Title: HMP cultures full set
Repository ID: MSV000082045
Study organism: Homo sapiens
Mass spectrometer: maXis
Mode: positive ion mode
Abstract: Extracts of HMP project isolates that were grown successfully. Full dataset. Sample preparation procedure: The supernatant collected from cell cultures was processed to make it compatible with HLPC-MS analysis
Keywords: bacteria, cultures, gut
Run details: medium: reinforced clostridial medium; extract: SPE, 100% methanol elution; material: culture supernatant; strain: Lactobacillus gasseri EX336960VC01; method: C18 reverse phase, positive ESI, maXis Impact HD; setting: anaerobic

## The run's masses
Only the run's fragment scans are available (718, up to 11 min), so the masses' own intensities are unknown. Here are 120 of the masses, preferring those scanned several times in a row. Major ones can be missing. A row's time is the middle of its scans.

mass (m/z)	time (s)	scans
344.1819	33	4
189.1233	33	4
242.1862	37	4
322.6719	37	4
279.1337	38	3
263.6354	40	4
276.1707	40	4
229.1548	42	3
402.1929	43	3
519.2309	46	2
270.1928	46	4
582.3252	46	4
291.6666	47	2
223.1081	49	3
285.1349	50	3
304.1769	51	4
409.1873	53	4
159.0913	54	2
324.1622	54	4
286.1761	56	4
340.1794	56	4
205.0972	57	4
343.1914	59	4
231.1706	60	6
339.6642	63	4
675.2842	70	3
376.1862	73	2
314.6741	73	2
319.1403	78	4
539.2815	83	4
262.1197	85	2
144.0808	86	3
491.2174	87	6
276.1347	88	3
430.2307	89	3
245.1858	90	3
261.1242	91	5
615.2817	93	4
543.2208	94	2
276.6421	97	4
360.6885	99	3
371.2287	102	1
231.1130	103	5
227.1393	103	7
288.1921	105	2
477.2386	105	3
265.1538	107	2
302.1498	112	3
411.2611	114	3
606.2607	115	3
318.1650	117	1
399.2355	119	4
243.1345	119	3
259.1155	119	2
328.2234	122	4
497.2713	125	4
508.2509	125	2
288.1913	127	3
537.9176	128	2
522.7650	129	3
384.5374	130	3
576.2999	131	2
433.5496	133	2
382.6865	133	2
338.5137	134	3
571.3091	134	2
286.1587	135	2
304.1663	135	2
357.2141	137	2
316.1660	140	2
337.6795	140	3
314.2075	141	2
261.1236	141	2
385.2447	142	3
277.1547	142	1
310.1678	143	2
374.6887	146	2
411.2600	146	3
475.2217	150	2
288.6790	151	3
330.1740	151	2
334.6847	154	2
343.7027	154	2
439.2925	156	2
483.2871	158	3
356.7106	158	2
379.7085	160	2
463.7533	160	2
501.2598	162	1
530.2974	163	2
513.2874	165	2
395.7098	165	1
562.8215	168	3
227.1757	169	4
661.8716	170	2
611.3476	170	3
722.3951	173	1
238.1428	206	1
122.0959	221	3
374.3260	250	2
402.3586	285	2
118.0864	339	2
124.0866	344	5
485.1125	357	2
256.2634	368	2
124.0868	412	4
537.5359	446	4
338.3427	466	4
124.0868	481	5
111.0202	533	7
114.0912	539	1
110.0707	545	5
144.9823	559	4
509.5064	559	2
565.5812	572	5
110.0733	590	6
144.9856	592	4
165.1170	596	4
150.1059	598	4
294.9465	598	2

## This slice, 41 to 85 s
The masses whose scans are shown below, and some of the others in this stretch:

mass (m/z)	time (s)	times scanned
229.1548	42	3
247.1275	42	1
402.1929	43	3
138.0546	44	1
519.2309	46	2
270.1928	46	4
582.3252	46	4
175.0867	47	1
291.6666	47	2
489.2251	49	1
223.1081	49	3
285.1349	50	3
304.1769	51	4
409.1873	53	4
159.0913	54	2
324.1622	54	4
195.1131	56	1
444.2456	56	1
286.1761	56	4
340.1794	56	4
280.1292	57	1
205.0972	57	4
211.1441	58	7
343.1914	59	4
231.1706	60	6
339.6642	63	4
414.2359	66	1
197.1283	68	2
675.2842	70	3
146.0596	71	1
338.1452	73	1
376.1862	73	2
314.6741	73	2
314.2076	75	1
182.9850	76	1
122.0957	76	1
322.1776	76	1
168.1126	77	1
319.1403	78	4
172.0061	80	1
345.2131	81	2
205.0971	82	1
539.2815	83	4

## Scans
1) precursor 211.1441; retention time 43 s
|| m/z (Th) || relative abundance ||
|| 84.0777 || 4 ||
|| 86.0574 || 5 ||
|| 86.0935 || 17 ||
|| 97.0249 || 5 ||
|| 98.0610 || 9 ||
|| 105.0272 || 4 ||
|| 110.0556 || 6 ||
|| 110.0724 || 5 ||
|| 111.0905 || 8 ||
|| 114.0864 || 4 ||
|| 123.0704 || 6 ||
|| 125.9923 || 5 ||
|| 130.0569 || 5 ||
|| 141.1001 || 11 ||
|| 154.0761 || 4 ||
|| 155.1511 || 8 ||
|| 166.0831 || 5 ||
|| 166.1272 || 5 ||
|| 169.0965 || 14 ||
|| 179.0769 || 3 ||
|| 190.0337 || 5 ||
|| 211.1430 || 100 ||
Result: C11H19N2O2+; most likely C11H18N2O2 as [M+H]+. No structure assigned.

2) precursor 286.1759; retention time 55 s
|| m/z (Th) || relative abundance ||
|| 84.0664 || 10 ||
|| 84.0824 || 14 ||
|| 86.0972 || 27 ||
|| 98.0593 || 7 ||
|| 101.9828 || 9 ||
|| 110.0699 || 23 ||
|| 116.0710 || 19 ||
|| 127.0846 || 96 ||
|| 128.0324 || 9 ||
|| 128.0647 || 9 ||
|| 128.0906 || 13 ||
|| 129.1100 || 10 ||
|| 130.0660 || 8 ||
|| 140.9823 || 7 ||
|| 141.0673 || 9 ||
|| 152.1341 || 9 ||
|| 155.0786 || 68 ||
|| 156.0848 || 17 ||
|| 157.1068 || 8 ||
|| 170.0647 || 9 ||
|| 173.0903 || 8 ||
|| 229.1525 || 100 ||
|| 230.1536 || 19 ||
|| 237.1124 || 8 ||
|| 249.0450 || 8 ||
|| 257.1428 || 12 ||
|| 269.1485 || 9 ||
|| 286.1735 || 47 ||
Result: The ion is C13H24N3O4+. A better scan would help confirm this.

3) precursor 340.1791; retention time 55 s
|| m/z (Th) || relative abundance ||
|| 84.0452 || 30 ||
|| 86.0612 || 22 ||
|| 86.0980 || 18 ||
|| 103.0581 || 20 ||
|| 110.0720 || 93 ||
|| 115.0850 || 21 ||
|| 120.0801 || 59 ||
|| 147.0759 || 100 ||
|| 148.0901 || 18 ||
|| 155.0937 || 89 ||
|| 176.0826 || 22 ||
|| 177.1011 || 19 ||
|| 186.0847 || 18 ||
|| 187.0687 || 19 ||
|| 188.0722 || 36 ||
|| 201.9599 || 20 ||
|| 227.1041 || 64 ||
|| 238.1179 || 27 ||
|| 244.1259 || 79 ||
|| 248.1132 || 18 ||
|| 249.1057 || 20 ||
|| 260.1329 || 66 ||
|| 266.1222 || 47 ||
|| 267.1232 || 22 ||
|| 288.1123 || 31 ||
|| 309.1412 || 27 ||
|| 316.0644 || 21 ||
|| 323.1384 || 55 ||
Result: Tentative composition C18H22N5O2+. A better scan would help confirm this.

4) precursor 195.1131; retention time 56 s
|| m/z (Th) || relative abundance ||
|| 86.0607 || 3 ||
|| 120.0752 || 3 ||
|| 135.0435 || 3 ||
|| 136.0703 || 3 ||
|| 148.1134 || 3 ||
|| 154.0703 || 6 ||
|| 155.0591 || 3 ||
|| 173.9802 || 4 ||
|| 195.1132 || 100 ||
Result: Tentative composition C10H15N2O2+. A better scan would help confirm this.

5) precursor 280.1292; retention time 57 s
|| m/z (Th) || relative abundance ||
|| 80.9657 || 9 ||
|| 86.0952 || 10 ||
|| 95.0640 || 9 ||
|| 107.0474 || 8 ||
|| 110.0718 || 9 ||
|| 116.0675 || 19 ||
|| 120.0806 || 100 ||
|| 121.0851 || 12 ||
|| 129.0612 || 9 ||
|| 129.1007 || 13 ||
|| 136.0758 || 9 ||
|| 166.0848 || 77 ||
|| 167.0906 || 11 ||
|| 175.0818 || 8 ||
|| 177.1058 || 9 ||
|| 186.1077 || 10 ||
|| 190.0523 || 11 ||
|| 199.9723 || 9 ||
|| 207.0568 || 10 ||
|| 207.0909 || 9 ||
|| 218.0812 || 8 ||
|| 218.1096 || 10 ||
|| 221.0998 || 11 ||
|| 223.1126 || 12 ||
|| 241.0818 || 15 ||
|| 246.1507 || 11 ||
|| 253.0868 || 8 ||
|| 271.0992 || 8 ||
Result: C13H18N3O4+; most likely C13H17N3O4 as [M+H]+. No structure assigned. A better scan would help confirm this.
Ranked candidates for C13H17N3O4 [M+H]+:
  Gly-Gly-Phe, NCC(=O)NCC(=O)NC(Cc1ccccc1)C(=O)O (0.11)
  asparaginyl-phenylalanine, NC(=O)CC(N)C(=O)NC(Cc1ccccc1)C(=O)O (0.05)
  not listed (0.84)
Peak assignments:
  86.0952 C5H12N+ (C8H6N2O4 lost)
  110.0718 C5H8N3+ (C8H10O4 lost)
  120.0806 C8H10N+ (C5H8N2O4 lost)
  129.1007 C6H13N2O+ (C7H5NO3 lost)
  136.0758 C8H10NO+ (C5H8N2O3 lost)
  166.0848 C9H12NO2+ (C4H6N2O2 lost)
  218.0812 C12H12NO3+ (CH6N2O lost)

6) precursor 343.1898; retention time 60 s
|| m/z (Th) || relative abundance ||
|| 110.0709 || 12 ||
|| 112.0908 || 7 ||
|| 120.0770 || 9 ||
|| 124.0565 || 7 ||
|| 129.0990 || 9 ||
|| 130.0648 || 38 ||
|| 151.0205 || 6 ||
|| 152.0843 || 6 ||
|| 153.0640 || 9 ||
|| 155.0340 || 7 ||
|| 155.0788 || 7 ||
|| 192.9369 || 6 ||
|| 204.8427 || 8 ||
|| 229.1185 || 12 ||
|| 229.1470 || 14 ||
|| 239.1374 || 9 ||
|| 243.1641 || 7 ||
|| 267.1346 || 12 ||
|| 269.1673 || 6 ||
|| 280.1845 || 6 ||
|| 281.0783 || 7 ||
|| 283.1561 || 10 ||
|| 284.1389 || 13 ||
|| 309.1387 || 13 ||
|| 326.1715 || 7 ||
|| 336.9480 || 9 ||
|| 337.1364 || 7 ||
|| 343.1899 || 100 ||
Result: Low-mass fragments fit 130.0648 C9H8N+. Commonly read as 130.0648 (indole methylene), though other structures fit.

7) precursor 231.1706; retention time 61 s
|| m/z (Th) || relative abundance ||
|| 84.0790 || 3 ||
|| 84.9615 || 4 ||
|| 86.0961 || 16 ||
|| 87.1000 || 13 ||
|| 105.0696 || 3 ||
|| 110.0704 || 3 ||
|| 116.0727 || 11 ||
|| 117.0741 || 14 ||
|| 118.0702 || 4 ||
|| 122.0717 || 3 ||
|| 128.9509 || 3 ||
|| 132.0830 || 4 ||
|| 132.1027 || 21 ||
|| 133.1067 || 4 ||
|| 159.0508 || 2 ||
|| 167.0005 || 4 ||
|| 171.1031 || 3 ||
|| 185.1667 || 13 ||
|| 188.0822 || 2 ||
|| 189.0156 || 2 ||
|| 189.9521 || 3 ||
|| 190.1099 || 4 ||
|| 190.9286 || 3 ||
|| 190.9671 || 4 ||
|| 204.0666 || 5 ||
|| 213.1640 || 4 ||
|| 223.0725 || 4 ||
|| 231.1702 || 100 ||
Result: The ion is C11H23N2O3+. A better scan would help confirm this.

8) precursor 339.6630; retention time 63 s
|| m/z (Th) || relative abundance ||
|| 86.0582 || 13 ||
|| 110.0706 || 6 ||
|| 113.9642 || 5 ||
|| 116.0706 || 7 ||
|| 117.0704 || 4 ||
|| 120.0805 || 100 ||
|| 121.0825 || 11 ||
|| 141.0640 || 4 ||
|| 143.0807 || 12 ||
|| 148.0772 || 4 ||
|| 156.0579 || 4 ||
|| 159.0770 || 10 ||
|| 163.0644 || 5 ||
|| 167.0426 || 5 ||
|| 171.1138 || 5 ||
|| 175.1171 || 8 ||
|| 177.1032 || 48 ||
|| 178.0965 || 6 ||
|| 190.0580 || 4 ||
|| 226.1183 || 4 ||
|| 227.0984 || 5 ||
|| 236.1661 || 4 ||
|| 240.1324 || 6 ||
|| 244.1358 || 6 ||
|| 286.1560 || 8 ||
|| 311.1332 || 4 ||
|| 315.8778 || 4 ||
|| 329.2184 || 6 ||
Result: Low-mass fragments fit 120.0805 C8H10N+, 116.0706 C5H10NO2+. Commonly read as 120.0805 (phenylalanine immonium), though other structures fit.

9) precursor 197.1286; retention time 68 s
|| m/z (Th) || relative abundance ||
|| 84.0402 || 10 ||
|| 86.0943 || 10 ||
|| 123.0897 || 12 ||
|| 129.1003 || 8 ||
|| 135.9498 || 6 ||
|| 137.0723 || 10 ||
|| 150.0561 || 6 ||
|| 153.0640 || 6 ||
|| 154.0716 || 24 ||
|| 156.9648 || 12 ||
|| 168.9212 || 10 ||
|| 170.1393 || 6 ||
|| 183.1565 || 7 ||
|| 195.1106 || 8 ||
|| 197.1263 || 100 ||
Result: Tentative composition C10H17N2O2+. A better scan would help confirm this.

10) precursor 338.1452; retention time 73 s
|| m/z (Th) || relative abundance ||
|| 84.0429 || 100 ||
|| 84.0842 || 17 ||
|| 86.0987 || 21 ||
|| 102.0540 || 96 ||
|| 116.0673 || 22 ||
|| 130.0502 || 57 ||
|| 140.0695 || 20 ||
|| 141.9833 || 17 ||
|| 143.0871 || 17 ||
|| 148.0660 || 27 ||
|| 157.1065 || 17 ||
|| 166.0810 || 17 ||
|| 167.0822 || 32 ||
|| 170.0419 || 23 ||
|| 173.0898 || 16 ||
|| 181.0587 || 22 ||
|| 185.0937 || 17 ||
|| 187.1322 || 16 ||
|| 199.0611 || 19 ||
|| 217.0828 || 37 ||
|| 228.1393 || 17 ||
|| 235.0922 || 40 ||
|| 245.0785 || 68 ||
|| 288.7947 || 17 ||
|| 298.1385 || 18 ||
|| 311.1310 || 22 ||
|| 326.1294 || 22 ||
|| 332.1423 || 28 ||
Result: Low-mass fragments fit 130.0502 C5H8NO3+, 102.0540 C4H8NO2+.

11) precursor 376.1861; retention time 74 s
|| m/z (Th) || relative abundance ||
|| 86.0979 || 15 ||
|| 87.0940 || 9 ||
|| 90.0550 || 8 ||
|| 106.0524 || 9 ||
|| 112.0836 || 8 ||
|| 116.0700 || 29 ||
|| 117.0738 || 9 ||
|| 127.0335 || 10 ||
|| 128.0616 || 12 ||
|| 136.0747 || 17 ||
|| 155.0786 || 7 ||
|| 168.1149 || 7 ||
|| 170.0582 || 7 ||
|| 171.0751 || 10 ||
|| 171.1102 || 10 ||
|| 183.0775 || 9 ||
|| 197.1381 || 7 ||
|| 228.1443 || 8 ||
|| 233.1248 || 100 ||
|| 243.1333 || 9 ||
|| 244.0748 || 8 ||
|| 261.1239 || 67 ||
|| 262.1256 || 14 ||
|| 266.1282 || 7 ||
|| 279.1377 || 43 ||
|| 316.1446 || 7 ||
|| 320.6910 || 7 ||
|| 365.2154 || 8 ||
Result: C19H26N3O5+; most likely C19H25N3O5 as [M+H]+. No structure assigned.
Ranked candidates for C19H25N3O5 [M+H]+:
  Pro-Tyr-Pro, O=C(NC(Cc1ccc(O)cc1)C(=O)N1CCCC1C(=O)O)C1CCCN1 (0.20)
  Tyr-Pro-Pro, NC(Cc1ccc(O)cc1)C(=O)N1CCCC1C(=O)N1CCCC1C(=O)O (0.06)
  O=C(NC(Cc1cccc(O)c1)C(=O)N1CCCC1C(=O)O)C1CCCN1 (in silico) (0.04)
  O=C(NC(Cc1ccccc1O)C(=O)N1CCCC1C(=O)O)C1CCCN1 (in silico) (0.04)
  not listed (0.66)
Peak assignments:
  90.0550 C3H8NO2+
  116.0700 C5H10NO2+
  128.0616 C10H8+•
  136.0747 C8H10NO+
  171.0751 C7H11N2O3+
  243.1333 C11H19N2O4+ (C8H7NO lost)
  244.0748 C17H10NO+
  261.1239 C14H17N2O3+ (C5H9NO2 lost)
  266.1282 C16H16N3O+
  279.1377 C17H17N3O+•

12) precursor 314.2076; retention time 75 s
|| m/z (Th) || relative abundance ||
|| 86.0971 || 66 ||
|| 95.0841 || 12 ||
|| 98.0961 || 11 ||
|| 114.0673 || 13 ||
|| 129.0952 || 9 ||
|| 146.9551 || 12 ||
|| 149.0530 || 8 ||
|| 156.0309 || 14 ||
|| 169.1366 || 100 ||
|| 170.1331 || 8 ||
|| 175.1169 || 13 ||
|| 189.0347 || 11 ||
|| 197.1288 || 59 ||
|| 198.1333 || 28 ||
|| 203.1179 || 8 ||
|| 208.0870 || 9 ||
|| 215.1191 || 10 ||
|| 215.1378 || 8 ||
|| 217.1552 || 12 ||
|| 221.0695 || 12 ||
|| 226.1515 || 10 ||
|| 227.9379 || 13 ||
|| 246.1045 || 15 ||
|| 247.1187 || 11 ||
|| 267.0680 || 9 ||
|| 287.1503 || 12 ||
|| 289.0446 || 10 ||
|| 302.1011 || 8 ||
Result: The ion is C15H28N3O4+. A better scan would help confirm this.

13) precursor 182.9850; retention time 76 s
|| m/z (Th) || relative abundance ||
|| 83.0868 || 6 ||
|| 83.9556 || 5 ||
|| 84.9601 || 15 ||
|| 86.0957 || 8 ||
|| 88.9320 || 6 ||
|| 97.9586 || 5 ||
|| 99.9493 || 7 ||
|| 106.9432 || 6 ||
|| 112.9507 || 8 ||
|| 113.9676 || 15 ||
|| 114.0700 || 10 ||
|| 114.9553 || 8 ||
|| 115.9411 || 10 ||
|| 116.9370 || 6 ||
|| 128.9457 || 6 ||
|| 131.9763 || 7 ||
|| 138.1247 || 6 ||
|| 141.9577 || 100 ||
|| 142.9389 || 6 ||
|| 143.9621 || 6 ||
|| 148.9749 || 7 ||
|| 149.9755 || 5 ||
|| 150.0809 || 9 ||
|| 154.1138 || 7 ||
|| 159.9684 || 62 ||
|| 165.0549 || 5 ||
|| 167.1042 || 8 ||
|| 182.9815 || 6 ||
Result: Likely inorganic or metal-containing ion. A better scan would help confirm this.

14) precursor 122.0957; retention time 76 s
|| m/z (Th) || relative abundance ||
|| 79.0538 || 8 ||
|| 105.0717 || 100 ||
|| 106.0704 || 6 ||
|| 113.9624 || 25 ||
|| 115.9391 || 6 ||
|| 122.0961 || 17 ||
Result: Tentative composition C8H12N+. A better scan would help confirm this.

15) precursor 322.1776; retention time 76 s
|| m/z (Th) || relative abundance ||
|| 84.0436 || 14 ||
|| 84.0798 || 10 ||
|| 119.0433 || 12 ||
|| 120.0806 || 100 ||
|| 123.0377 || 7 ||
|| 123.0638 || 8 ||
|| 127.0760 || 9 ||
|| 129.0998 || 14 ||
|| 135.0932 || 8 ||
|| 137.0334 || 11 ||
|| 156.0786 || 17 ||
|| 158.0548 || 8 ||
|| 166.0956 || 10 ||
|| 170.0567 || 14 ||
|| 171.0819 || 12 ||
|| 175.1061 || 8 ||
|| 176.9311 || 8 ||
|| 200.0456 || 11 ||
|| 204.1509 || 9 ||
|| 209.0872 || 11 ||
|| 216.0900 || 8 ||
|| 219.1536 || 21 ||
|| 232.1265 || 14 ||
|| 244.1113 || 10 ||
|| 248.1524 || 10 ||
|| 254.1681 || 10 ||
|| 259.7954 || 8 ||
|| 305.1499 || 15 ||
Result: C16H24N3O4+; most likely C16H23N3O4 as [M+H]+. No structure assigned. A better scan would help confirm this.
Ranked candidates for C16H23N3O4 [M+H]+:
  Phe-Val-Gly, CC(C)C(NC(=O)C(N)Cc1ccccc1)C(=O)NCC(=O)O (0.14)
  Val-Phe-Gly, CC(C)C(N)C(=O)NC(Cc1ccccc1)C(=O)NCC(=O)O (0.12)
  CCCC(N)C(=O)NC(Cc1ccccc1)C(=O)NCC(=O)O (in silico) (0.04)
  not listed (0.70)
Peak assignments:
  84.0436 C4H6NO+
  84.0798 C5H10N+
  120.0806 C8H10N+
  127.0760 C7H11O2+ (C9H13N3O2 lost)
  137.0334 C6H5N2O2+ (C10H19NO2 lost)
  158.0548 C5H8N3O3+ (C11H16O lost)
  175.1061 C7H15N2O3+ (C9H9NO lost)
  305.1499 C16H21N2O4+ (NH3 lost)

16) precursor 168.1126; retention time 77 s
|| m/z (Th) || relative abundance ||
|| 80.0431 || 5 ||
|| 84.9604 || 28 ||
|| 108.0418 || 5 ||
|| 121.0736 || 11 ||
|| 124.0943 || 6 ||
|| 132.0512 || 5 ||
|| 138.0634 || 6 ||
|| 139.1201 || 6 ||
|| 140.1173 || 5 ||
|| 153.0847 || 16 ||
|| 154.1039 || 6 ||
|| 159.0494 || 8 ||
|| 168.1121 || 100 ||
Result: The ion is C8H14N3O+. A better scan would help confirm this.

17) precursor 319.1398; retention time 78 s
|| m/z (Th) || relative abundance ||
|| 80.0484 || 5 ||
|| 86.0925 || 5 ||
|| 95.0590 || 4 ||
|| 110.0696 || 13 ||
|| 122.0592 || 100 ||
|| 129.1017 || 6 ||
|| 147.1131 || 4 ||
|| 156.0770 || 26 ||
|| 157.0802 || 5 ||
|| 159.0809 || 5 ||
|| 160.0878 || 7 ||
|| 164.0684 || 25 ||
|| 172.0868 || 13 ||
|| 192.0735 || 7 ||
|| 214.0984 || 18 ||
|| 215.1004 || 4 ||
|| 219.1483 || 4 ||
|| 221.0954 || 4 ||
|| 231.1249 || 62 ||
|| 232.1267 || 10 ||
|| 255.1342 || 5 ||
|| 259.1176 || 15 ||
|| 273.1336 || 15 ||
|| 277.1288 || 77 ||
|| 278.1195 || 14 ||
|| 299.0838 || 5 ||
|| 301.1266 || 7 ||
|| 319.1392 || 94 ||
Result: C15H19N4O4+; most likely C15H18N4O4 as [M+H]+. No structure assigned.
Ranked candidates for C15H18N4O4 [M+H]+:
  CC(=O)c1cccn1CCC(=O)NC(Cc1cnc[nH]1)C(=O)O (in silico) (0.17)
  not listed (0.83)
Peak assignments:
  80.0484 C5H6N+
  95.0590 C5H7N2+
  122.0592 C7H8NO+ (C8H11N3O3 lost)
  129.1017 C6H13N2O+ (C9H6N2O3 lost)
  156.0770 C6H10N3O2+ (C9H9NO2 lost)
  159.0809 C11H11O+ (C4H8N4O3 lost)
  164.0684 C7H8N4O+•
  172.0868 C10H10N3+ (C5H9NO4 lost)
  219.1483 C13H19N2O+ (C2N2O3 lost)
  259.1176 C13H15N4O2+ (C2H4O2 lost)
  273.1336 C14H17N4O2+ (CH2O2 lost)
  277.1288 C13H17N4O3+ (C2H2O lost)
  301.1266 C15H17N4O3+ (H2O lost)
  319.1392 C15H19N4O4+ (precursor)

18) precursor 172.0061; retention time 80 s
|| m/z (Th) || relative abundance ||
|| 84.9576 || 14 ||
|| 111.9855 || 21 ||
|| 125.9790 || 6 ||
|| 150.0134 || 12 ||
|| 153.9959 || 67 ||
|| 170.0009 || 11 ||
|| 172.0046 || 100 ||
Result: C6H6NO3S+; most likely C6H5NO3S as [M+H]+. No structure assigned. A better scan would help confirm this.
Ranked candidates for C6H5NO3S [M+H]+:
  2-acetyl-1,3-thiazole-4-carboxylic acid, CC(=O)c1nc(C(=O)O)cs1 (0.33)
  not listed (0.67)
Peak assignments:
  111.9855 C4H2NOS+ (C2H4O2 lost)
  153.9959 C6H4NO2S+ (H2O lost)

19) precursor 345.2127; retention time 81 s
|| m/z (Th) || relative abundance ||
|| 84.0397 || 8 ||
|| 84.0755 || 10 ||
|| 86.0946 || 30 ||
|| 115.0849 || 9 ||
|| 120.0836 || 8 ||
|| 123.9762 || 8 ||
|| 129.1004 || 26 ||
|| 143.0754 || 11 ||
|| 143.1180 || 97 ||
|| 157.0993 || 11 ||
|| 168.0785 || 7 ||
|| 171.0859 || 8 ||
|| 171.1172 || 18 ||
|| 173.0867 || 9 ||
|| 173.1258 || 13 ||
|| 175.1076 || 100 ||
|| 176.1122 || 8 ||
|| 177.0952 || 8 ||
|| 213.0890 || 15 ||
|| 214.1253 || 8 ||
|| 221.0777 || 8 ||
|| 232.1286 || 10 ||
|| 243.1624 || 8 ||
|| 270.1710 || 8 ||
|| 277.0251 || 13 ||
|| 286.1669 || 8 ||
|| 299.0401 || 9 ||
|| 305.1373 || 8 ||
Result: Tentative composition C15H29N4O5+.
Peak assignments:
  143.1180 C7H15N2O+
  171.0859 C6H11N4O2+ (C9H18O3 lost)
  171.1172 C13H15+
  175.1076 C7H15N2O3+ (C8H14N2O2 lost)
  213.0890 C12H11N3O+•
  232.1286 C9H18N3O4+ (C6H11NO lost)
  270.1710 C14H24NO4+ (CH5N3O lost)

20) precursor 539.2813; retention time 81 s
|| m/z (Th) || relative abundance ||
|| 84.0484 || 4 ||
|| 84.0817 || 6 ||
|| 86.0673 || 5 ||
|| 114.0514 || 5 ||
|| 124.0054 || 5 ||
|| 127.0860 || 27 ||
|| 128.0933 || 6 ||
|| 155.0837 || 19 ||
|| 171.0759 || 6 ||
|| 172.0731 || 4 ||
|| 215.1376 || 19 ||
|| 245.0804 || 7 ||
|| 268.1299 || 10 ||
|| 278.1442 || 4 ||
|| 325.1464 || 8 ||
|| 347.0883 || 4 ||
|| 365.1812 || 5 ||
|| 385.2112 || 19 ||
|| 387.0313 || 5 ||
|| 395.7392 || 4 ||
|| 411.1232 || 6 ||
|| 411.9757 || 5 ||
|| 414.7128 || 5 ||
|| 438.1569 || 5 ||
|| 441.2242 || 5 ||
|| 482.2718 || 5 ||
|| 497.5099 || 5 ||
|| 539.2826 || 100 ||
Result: C24H39N6O8+; most likely C24H38N6O8 as [M+H]+. No structure assigned. Likely class: Polypeptides. A better scan would help confirm this.
Ranked candidates for C24H38N6O8 [M+H]+:
  CC(C)C(NC(=O)C1CCCN1C(=O)CNC(=O)C1CC(O)CN1C(=O)C1CCCN1C(=O)CN)C(=O)O (in silico) (0.19)
  not listed (0.81)
Peak assignments:
  84.0817 C5H10N+
  127.0860 C6H11N2O+
  171.0759 C7H11N2O3+
  215.1376 C10H19N2O3+
  278.1442 C9H20N5O5+
  325.1464 C9H21N6O7+
  365.1812 C17H25N4O5+ (C7H14N2O3 lost)
  385.2112 C22H29N2O4+ (C2H10N4O4 lost)
  411.1232 C15H19N6O8+ (C9H20 lost)
  482.2718 C23H38N4O7+•
  539.2826 C24H39N6O8+ (precursor)

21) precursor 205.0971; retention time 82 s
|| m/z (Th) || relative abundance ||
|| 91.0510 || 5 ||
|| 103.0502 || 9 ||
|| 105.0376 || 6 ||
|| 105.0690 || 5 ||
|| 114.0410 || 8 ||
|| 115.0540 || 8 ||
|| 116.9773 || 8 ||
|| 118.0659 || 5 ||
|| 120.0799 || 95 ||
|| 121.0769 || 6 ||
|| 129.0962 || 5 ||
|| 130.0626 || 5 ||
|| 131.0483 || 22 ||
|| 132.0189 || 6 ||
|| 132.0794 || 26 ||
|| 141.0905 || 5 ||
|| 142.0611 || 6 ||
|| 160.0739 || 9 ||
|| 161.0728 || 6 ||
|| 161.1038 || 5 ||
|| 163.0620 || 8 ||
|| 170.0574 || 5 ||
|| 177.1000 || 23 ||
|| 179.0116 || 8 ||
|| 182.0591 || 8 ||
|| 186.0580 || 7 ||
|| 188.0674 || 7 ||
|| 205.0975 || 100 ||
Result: C11H13N2O2+; most likely C11H12N2O2 as [M+H]+. No structure assigned. A better scan would help confirm this.
Ranked candidates for C11H12N2O2 [M+H]+:
  O=C1CNC(=O)C(Cc2ccccc2)N1 (0.38)
  5-benzyl-1,3-diazinane-4,6-dione, O=C1NCNC(=O)C1Cc1ccccc1 (0.03)
  not listed (0.59)
Peak assignments:
  91.0510 C2H7N2O2+ (C9H6 lost)
  103.0502 C3H7N2O2+ (C8H6 lost)
  105.0690 C8H9+ (C3H4N2O2 lost)
  115.0540 C9H7+ (C2H6N2O2 lost)
  118.0659 C8H8N+ (C3H5NO2 lost)
  120.0799 C8H10N+ (C3H3NO2 lost)
  121.0769 C7H9N2+ (C4H4O2 lost)
  131.0483 C9H7O+ (C2H6N2O lost)
  132.0794 C9H10N+ (C2H3NO2 lost)
  205.0975 C11H13N2O2+ (precursor)

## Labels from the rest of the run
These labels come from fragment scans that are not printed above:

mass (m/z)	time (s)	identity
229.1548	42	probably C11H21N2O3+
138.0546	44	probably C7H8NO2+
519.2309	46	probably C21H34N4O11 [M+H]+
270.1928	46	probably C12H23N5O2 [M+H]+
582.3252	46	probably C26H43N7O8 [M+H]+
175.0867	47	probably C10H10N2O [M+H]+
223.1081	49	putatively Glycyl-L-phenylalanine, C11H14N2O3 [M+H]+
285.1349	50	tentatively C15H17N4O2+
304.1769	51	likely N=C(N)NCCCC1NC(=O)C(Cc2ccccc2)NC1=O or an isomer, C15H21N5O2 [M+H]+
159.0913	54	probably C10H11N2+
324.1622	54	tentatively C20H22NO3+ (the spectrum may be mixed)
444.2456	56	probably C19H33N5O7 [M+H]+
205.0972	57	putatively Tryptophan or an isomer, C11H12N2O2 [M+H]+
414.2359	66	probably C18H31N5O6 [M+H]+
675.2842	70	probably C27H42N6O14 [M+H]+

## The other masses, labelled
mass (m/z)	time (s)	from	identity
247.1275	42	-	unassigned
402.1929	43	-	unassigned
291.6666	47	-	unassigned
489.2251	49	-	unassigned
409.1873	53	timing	probably [2M+H]+ of the molecule that gives 205.0972 (putatively Tryptophan or an isomer)
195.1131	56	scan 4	tentatively C10H15N2O2+
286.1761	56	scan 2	probably C13H24N3O4+
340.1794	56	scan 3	tentatively C18H22N5O2+
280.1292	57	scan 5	probably C13H17N3O4 [M+H]+
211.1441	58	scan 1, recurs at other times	probably C11H18N2O2 [M+H]+ (perhaps background, or a peak's tail)
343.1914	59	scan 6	unassigned
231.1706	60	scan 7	probably C11H23N2O3+
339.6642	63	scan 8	unassigned
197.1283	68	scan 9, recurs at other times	tentatively C10H17N2O2+ (perhaps background, or a peak's tail)
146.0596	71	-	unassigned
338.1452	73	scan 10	unassigned
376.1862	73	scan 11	probably C19H25N3O5 [M+H]+
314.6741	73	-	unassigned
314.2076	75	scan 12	probably C15H28N3O4+
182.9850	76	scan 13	probably an inorganic or metal-containing ion
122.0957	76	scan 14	tentatively C8H12N+
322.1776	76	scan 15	probably C16H23N3O4 [M+H]+
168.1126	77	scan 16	probably C8H14N3O+
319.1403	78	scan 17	probably C15H18N4O4 [M+H]+
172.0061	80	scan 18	probably C6H5NO3S [M+H]+
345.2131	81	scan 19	tentatively C15H29N4O5+
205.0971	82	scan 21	probably C11H12N2O2 [M+H]+
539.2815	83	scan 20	probably C24H38N6O8 [M+H]+

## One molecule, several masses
- At 57 s, 2 masses probably come from one molecule, putatively Tryptophan or an isomer (C11H12N2O2): 205.0972 [M+H]+ and 409.1873 [2M+H]+.